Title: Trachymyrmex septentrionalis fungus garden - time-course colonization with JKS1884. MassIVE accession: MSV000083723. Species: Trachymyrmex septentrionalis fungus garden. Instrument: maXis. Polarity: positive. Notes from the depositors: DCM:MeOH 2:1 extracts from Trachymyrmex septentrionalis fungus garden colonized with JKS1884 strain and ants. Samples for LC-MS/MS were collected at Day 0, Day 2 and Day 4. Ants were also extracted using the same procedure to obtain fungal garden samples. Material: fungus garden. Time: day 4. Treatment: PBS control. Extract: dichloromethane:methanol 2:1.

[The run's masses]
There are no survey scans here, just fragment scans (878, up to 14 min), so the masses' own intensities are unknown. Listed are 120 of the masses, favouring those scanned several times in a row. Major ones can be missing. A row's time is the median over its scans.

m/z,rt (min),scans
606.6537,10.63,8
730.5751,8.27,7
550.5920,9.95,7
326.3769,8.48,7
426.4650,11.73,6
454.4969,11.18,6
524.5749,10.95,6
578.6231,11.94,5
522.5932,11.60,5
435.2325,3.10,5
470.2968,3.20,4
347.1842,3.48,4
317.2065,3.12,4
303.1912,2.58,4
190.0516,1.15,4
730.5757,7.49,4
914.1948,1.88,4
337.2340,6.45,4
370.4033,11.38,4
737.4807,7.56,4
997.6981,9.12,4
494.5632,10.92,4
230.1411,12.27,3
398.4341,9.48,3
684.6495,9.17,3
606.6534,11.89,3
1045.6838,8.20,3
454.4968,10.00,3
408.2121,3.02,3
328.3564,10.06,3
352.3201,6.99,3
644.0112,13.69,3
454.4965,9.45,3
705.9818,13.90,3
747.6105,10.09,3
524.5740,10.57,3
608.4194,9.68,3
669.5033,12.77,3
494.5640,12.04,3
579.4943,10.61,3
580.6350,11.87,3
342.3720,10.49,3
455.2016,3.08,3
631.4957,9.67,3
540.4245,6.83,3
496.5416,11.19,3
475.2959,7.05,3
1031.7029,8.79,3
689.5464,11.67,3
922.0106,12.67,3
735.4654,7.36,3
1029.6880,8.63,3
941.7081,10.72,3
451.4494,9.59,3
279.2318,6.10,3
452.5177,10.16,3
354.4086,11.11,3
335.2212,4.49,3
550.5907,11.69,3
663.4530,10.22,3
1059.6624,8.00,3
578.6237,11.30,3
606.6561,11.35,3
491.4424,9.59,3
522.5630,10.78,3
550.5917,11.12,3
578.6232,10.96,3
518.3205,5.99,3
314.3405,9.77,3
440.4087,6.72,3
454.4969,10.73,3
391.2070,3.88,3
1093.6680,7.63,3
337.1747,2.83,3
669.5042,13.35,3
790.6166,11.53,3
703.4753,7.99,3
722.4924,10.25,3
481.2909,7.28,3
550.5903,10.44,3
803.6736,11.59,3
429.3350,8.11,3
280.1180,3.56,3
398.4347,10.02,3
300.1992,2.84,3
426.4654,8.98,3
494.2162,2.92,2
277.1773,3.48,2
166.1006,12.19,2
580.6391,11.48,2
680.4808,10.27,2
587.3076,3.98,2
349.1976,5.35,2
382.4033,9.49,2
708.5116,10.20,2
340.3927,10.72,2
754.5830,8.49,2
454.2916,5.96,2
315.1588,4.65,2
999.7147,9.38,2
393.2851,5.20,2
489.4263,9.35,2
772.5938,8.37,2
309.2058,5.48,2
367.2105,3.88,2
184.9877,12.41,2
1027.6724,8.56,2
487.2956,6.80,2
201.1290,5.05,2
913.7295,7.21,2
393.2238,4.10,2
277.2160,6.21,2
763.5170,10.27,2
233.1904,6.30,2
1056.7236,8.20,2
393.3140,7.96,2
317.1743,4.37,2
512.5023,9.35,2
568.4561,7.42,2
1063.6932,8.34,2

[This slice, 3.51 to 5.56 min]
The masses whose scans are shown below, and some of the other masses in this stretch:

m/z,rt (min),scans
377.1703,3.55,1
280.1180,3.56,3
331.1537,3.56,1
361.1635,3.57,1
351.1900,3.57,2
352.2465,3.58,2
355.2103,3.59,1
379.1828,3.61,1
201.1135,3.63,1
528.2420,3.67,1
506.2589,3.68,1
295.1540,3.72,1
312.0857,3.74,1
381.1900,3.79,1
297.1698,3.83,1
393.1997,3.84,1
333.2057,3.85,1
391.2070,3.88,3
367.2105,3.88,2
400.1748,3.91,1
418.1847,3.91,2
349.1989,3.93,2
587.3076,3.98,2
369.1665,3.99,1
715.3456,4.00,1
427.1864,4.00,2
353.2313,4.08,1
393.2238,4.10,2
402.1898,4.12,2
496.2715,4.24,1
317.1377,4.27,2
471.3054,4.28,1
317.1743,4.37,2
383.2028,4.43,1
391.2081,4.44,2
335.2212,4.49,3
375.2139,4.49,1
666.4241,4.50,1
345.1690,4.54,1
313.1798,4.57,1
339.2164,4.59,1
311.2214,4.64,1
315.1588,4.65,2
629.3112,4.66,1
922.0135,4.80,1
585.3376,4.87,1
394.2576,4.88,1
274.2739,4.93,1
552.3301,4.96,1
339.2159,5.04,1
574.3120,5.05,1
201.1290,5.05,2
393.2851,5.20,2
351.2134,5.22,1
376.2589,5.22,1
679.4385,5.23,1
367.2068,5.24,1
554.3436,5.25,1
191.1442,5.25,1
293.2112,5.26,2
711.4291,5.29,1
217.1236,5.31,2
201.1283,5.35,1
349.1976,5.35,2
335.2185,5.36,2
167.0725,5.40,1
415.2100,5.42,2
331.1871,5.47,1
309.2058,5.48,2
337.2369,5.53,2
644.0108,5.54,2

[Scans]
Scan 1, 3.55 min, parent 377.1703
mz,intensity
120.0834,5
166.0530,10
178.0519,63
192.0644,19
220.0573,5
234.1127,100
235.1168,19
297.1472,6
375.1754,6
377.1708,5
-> Likely formula C19H24N2O6 ([M+H]+, ion C19H25N2O6+).
Structure candidates for C19H24N2O6 [M+H]+, most likely first: CC(C)CC(C(=O)N1CCCC1C(=O)O)N1Cc2c(O)cc(O)cc2C1=O (in silico), p=0.18; other, p=0.82
Peak formulas, by exact mass: 178.0519 C9H8NO3+; 234.1127 C13H16NO3+; 297.1472 C14H21N2O5+; 377.1708 C19H25N2O6+ (precursor)

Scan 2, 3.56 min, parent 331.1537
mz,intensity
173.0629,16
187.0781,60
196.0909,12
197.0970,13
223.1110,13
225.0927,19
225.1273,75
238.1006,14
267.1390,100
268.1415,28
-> Likely formula C19H22O5 ([M+H]+, ion C19H23O5+).
Peak formulas, by exact mass: 197.0970 C14H13O+; 225.0927 C15H13O2+; 225.1273 C16H17O+; 238.1006 C16H14O2+•; 267.1390 C18H19O2+

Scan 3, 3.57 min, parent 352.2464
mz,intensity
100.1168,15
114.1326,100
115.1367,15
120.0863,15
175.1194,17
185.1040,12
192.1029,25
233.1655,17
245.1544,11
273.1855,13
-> Best ion formula, uncertain: C20H34NO4+. A better scan would help confirm this. Much of the strong signal is not assigned to this ion.

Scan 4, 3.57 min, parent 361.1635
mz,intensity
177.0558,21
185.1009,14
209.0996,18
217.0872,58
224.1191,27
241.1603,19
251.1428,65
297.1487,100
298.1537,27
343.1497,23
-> Likely formula C20H24O6 ([M+H]+, ion C20H25O6+). A better scan would help confirm this.
Peak formulas, by exact mass: 177.0558 C10H9O3+; 217.0872 C13H13O3+; 241.1603 C17H21O+; 251.1428 C18H19O+; 297.1487 C19H21O3+

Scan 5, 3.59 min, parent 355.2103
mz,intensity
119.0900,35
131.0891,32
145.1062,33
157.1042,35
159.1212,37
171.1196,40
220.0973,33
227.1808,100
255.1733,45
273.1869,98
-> Likely formula C19H30O6 ([M+H]+, ion C19H31O6+).

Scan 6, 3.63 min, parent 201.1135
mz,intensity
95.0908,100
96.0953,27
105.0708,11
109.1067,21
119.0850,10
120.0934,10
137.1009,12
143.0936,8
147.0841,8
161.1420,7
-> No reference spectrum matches. No confident formula.

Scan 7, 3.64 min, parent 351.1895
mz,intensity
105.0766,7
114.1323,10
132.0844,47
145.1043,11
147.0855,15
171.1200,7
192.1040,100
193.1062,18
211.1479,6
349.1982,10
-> Likely formula C18H26N2O5 ([M+H]+, ion C18H27N2O5+).
Structure candidates for C18H26N2O5 [M+H]+, most likely first: CC(C)CC(NC(=O)C(Cc1ccccc1)NCCC(=O)O)C(=O)O, p=0.11; other, p=0.89
Peak formulas, by exact mass: 192.1040 C11H14NO2+; 211.1479 C16H19+

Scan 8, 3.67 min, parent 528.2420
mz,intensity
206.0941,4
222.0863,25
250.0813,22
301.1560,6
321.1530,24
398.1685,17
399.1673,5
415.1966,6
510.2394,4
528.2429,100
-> Likely formula C24H35N5O7 ([M+Na]+, ion C24H35N5NaO7+). Likely class: Carboxylic acids and derivatives.
Peak formulas, by exact mass: 222.0863 C8H13N3NaO3+; 250.0813 C9H13N3NaO4+; 415.1966 C19H28N4NaO5+; 528.2429 C24H35N5NaO7+ (precursor)

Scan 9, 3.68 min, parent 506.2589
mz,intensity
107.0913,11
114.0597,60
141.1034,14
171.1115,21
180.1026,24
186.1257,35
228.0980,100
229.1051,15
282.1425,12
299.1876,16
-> Elutes with scan 8, and the two masses fit one molecule, C24H35N5O7, as [M+Na]+ there and [M+H]+ here. So this ion is probably C24H36N5O7+.
Peak formulas, by exact mass: 141.1034 C7H13N2O+; 180.1026 C10H14NO2+; 228.0980 C9H14N3O4+; 229.1051 C6H17N2O7+; 282.1425 C8H20N5O6+

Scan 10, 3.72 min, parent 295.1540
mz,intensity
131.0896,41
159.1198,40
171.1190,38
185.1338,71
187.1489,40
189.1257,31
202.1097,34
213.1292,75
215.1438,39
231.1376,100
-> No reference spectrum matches. Formula candidates: C16H23O5+, score 0.79; C17H19N4O+, score 0.10. The first would be C16H22O5 as [M+H]+. If C16H23O5+: assigned product ions: 231.1376 C15H19O2+, 215.1438 C15H19O+, 213.1292 C15H17O+, 187.1489 C14H19+, 185.1338 C14H17+.

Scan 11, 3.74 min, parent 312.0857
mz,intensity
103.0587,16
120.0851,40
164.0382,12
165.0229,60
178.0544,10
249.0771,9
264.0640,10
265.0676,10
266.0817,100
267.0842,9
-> Likely formula C17H13NO5 ([M+H]+, ion C17H14NO5+). A better scan would help confirm this.
Structure candidates for C17H13NO5 [M+H]+, most likely first: Phthalyltyrosine, O=C(O)C(Cc1ccc(O)cc1)N1C(=O)c2ccccc2C1=O, p=0.15; other, p=0.85
Peak formulas, by exact mass: 266.0817 C16H12NO3+

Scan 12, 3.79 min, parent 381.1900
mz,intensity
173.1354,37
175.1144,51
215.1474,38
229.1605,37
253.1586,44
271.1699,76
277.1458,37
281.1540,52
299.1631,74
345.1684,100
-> Best ion formula, uncertain: C20H29O7+. A better scan would help confirm this.

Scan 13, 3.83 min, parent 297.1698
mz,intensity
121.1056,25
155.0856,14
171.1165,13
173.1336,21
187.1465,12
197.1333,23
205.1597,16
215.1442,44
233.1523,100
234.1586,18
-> The ion is C16H25O5+. A better scan would help confirm this.

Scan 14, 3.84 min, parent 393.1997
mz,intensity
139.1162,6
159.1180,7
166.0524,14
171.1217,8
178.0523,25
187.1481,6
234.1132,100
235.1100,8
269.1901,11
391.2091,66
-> Likely formula C20H28N2O6 ([M+H]+, ion C20H29N2O6+). A better scan would help confirm this.
Peak formulas, by exact mass: 159.1180 C12H15+; 166.0524 C11H6N2+•; 187.1481 C14H19+; 234.1132 C13H16NO3+; 235.1100 C12H15N2O3+; 269.1901 C19H25O+

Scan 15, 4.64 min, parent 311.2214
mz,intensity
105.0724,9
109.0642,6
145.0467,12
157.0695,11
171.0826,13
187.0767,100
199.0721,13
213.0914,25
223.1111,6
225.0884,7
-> Best ion formula, uncertain: C18H31O4+. Much of the strong signal is not assigned to this ion.

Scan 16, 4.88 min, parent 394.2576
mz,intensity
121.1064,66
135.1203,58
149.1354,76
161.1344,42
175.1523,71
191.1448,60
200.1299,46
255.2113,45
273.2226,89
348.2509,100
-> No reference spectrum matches. No confident formula. Low-mass fragments fit 161.1344 C12H17+.

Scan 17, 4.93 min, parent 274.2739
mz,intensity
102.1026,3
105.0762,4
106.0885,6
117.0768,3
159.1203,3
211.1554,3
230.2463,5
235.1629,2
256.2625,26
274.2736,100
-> Best ion formula, uncertain: C16H36NO2+. A better scan would help confirm this.

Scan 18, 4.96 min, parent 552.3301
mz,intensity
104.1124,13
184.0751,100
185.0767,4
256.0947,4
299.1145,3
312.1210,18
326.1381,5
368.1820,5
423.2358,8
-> A weak lead: LPC 18:2;O2, C26H50NO9P, [M+H]+.
Peak formulas, by exact mass: 184.0751 C5H15NO4P+; 256.0947 C8H19NO6P+; 312.1210 C11H23NO7P+; 326.1381 C12H25NO7P+

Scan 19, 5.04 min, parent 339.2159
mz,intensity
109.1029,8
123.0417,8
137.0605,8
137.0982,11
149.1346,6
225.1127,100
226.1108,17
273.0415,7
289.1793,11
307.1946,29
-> Best ion formula, uncertain: C19H31O5+.
Peak formulas, by exact mass: 137.0605 C8H9O2+; 225.1127 C12H17O4+

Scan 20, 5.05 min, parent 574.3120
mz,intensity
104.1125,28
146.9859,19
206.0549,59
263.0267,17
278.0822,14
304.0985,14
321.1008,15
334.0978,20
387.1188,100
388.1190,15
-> A weak lead: LPC 18:2;O2, C26H50NO9P, [M+Na]+.
Peak formulas, by exact mass: 146.9859 C4H4O4P+; 321.1008 C12H20NO7P+•; 387.1188 C15H25NaO8P+

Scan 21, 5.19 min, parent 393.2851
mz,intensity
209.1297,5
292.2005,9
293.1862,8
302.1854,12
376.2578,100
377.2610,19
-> The ion is C21H37N4O3+. Another ion of the same compound would help confirm this.

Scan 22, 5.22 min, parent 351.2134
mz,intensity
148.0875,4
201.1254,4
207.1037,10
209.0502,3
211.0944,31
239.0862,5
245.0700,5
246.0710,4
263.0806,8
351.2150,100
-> Likely formula C18H32O5 ([M+Na]+, ion C18H32NaO5+). A better scan would help confirm this.
Peak formulas, by exact mass: 201.1254 C12H18NaO+; 211.0944 C9H16NaO4+; 351.2150 C18H32NaO5+ (precursor)

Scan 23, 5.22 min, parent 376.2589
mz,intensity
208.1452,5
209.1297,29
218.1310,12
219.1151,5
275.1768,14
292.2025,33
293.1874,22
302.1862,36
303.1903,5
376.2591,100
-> The ion is C21H34N3O3+. Likely class: Benzene and substituted derivatives.
Peak formulas, by exact mass: 208.1452 C11H18N3O+; 209.1297 C11H17N2O2+; 218.1310 C12H16N3O+; 219.1151 C12H15N2O2+; 275.1768 C16H23N2O2+; 292.2025 C16H26N3O2+; 293.1874 C16H25N2O3+; 302.1862 C17H24N3O2+; 376.2591 C21H34N3O3+ (precursor)

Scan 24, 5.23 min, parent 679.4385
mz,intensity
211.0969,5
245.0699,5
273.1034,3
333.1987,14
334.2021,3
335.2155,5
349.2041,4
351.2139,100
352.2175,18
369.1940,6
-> Appears at about the same time as scan 22, and together they fit one molecule, C18H32O5, as [M+Na]+ there and [2M+Na]+ here. So this ion is probably C36H64NaO10+.
Peak formulas, by exact mass: 211.0969 C11H15O4+; 349.2041 C20H29O5+; 369.1940 C19H29O7+

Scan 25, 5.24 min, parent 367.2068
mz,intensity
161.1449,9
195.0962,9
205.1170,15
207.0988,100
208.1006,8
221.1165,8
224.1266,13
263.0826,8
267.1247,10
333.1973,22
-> Best ion formula, uncertain: C18H32NaO6+. A better scan would help confirm this.
Peak formulas, by exact mass: 207.0988 C10H16NaO3+; 221.1165 C11H18NaO3+

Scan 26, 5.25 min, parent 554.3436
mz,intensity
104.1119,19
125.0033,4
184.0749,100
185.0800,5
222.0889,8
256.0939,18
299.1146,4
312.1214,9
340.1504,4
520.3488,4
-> Likely formula C26H52NO9P ([M+H]+, ion C26H53NO9P+). Likely class: Glycerophospholipids.
Structure candidates for C26H52NO9P [M+H]+, most likely first: CC(=O)OC(COCCCCCCCCCCCCCCCC(=O)O)COP(=O)([O-])OCC[N+](C)(C)C, p=0.24; CCCCCCCCC1OC1CCCCCCCC(=O)OCC(COP(=O)([O-])OCC[N+](C)(C)C)OO (in silico), p=0.05; other, p=0.71
Peak formulas, by exact mass: 184.0749 C5H15NO4P+; 222.0889 C8H17NO4P+; 256.0939 C12H16O6+•; 312.1214 C11H23NO7P+

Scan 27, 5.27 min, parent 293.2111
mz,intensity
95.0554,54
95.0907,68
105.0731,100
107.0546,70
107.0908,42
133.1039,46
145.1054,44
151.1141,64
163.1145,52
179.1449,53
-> The ion is C18H29O3+. Much of the strong signal is not assigned to this ion.

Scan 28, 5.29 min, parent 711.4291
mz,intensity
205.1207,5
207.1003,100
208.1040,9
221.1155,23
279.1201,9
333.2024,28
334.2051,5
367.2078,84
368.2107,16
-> Best ion formula, uncertain: C36H64NaO12+.
Peak formulas, by exact mass: 205.1207 C11H18NaO2+; 207.1003 C10H16NaO3+; 221.1155 C11H18NaO3+; 367.2078 C27H27O+

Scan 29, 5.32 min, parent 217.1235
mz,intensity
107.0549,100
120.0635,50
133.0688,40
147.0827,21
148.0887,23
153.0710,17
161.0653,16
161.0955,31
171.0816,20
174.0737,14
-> Best ion formula, uncertain: C14H17O2+. A better scan would help confirm this. Much of the strong signal is not assigned to this ion.

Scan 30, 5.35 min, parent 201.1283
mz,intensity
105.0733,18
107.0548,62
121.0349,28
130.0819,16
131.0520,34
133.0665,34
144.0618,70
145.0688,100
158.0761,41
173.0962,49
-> Best ion formula, uncertain: C14H17O+. This spectrum alone may not be enough to confirm it. Much of the strong signal is not assigned to this ion.

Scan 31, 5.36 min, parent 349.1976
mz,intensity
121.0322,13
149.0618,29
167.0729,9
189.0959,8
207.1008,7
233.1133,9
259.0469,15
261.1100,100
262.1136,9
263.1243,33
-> Best ion formula, uncertain: C18H30NaO5+. Another ion of the same compound would help confirm this.
Peak formulas, by exact mass: 207.1008 C10H16NaO3+; 261.1100 C13H18NaO4+

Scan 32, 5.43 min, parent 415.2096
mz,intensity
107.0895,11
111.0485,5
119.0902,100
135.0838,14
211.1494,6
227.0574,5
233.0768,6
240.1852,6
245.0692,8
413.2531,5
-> Likely formula C24H30O6 ([M+H]+, ion C24H31O6+).

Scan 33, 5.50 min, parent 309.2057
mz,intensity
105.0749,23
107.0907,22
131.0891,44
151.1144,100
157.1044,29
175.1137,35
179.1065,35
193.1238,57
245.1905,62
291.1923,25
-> Best ion formula, uncertain: C18H29O4+. Much of the strong signal is not assigned to this ion.

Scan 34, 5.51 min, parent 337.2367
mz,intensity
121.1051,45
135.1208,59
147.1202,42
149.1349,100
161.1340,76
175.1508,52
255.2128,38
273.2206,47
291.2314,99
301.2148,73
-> The ion is C20H33O4+. A better scan would help confirm this. Much of the strong signal is not assigned to this ion.

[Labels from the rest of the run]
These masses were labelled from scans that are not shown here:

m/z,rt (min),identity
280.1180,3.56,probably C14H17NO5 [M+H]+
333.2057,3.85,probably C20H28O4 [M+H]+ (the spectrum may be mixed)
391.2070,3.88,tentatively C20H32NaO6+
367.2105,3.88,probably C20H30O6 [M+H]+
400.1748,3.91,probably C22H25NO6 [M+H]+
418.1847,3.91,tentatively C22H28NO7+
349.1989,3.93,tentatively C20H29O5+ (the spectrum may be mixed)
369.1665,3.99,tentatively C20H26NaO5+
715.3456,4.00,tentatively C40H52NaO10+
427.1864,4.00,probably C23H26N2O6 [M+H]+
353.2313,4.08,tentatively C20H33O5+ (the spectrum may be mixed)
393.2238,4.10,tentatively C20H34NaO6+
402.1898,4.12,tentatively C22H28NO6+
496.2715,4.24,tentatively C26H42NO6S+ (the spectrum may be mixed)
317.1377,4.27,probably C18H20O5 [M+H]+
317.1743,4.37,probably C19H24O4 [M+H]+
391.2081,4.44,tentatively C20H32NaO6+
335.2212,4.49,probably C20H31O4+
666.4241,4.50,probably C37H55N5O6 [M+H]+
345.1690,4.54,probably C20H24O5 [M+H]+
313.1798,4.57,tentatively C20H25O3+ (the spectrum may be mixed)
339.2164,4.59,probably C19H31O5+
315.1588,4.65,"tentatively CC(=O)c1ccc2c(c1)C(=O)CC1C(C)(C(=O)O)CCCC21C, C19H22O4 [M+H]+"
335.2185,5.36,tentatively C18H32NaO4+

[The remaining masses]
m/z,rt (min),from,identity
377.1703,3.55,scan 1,probably C19H24N2O6 [M+H]+
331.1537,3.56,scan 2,probably C19H22O5 [M+H]+
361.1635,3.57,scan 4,probably C20H24O6 [M+H]+
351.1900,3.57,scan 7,probably C18H26N2O5 [M+H]+
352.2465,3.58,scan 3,tentatively C20H34NO4+ (the spectrum may be mixed)
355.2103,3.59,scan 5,probably C19H30O6 [M+H]+
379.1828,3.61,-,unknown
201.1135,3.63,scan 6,unknown
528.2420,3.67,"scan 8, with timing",probably [M+Na]+ of the molecule that gives 506.2589 (C24H35N5O7)
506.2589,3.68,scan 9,probably C24H35N5O7 [M+H]+
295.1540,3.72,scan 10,unknown
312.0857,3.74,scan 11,probably C17H13NO5 [M+H]+
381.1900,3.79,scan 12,tentatively C20H29O7+
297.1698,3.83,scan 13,probably C16H25O5+
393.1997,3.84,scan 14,probably C20H28N2O6 [M+H]+
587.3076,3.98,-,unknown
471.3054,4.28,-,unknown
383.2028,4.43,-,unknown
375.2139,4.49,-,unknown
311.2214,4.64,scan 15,tentatively C18H31O4+ (the spectrum may be mixed)
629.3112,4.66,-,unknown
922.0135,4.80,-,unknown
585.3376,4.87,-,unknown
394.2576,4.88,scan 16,unknown
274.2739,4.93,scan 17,tentatively C16H36NO2+
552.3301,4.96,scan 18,"tentatively LPC 18:2;O2, C26H50NO9P [M+H]+"
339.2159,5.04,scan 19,tentatively C19H31O5+
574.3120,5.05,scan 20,"tentatively LPC 18:2;O2, C26H50NO9P [M+Na]+"
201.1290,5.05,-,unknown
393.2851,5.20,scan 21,probably C21H37N4O3+
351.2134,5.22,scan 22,probably C18H32O5 [M+Na]+
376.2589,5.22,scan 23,C21H34N3O3+
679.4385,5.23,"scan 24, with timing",probably [2M+Na]+ of the molecule that gives 351.2134 (C18H32O5)
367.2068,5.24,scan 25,tentatively C18H32NaO6+
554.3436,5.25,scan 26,probably C26H52NO9P [M+H]+
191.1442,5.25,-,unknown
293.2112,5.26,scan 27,probably C18H29O3+ (the spectrum may be mixed)
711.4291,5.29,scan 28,tentatively C36H64NaO12+
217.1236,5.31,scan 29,tentatively C14H17O2+ (the spectrum may be mixed)
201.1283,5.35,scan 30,tentatively C14H17O+ (the spectrum may be mixed)
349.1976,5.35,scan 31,tentatively C18H30NaO5+
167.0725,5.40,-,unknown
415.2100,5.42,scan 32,probably C24H30O6 [M+H]+
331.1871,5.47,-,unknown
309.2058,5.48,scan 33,tentatively C18H29O4+ (the spectrum may be mixed)
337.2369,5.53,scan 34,probably C20H33O4+ (the spectrum may be mixed)
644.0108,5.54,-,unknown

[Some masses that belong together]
- At 3.68 min, 2 masses probably come from one molecule, C24H35N5O7: 506.2589 [M+H]+ and 528.2420 [M+Na]+.
- At 5.22 min, 2 masses probably come from one molecule, C18H32O5: 351.2134 [M+Na]+ and 679.4385 [2M+Na]+.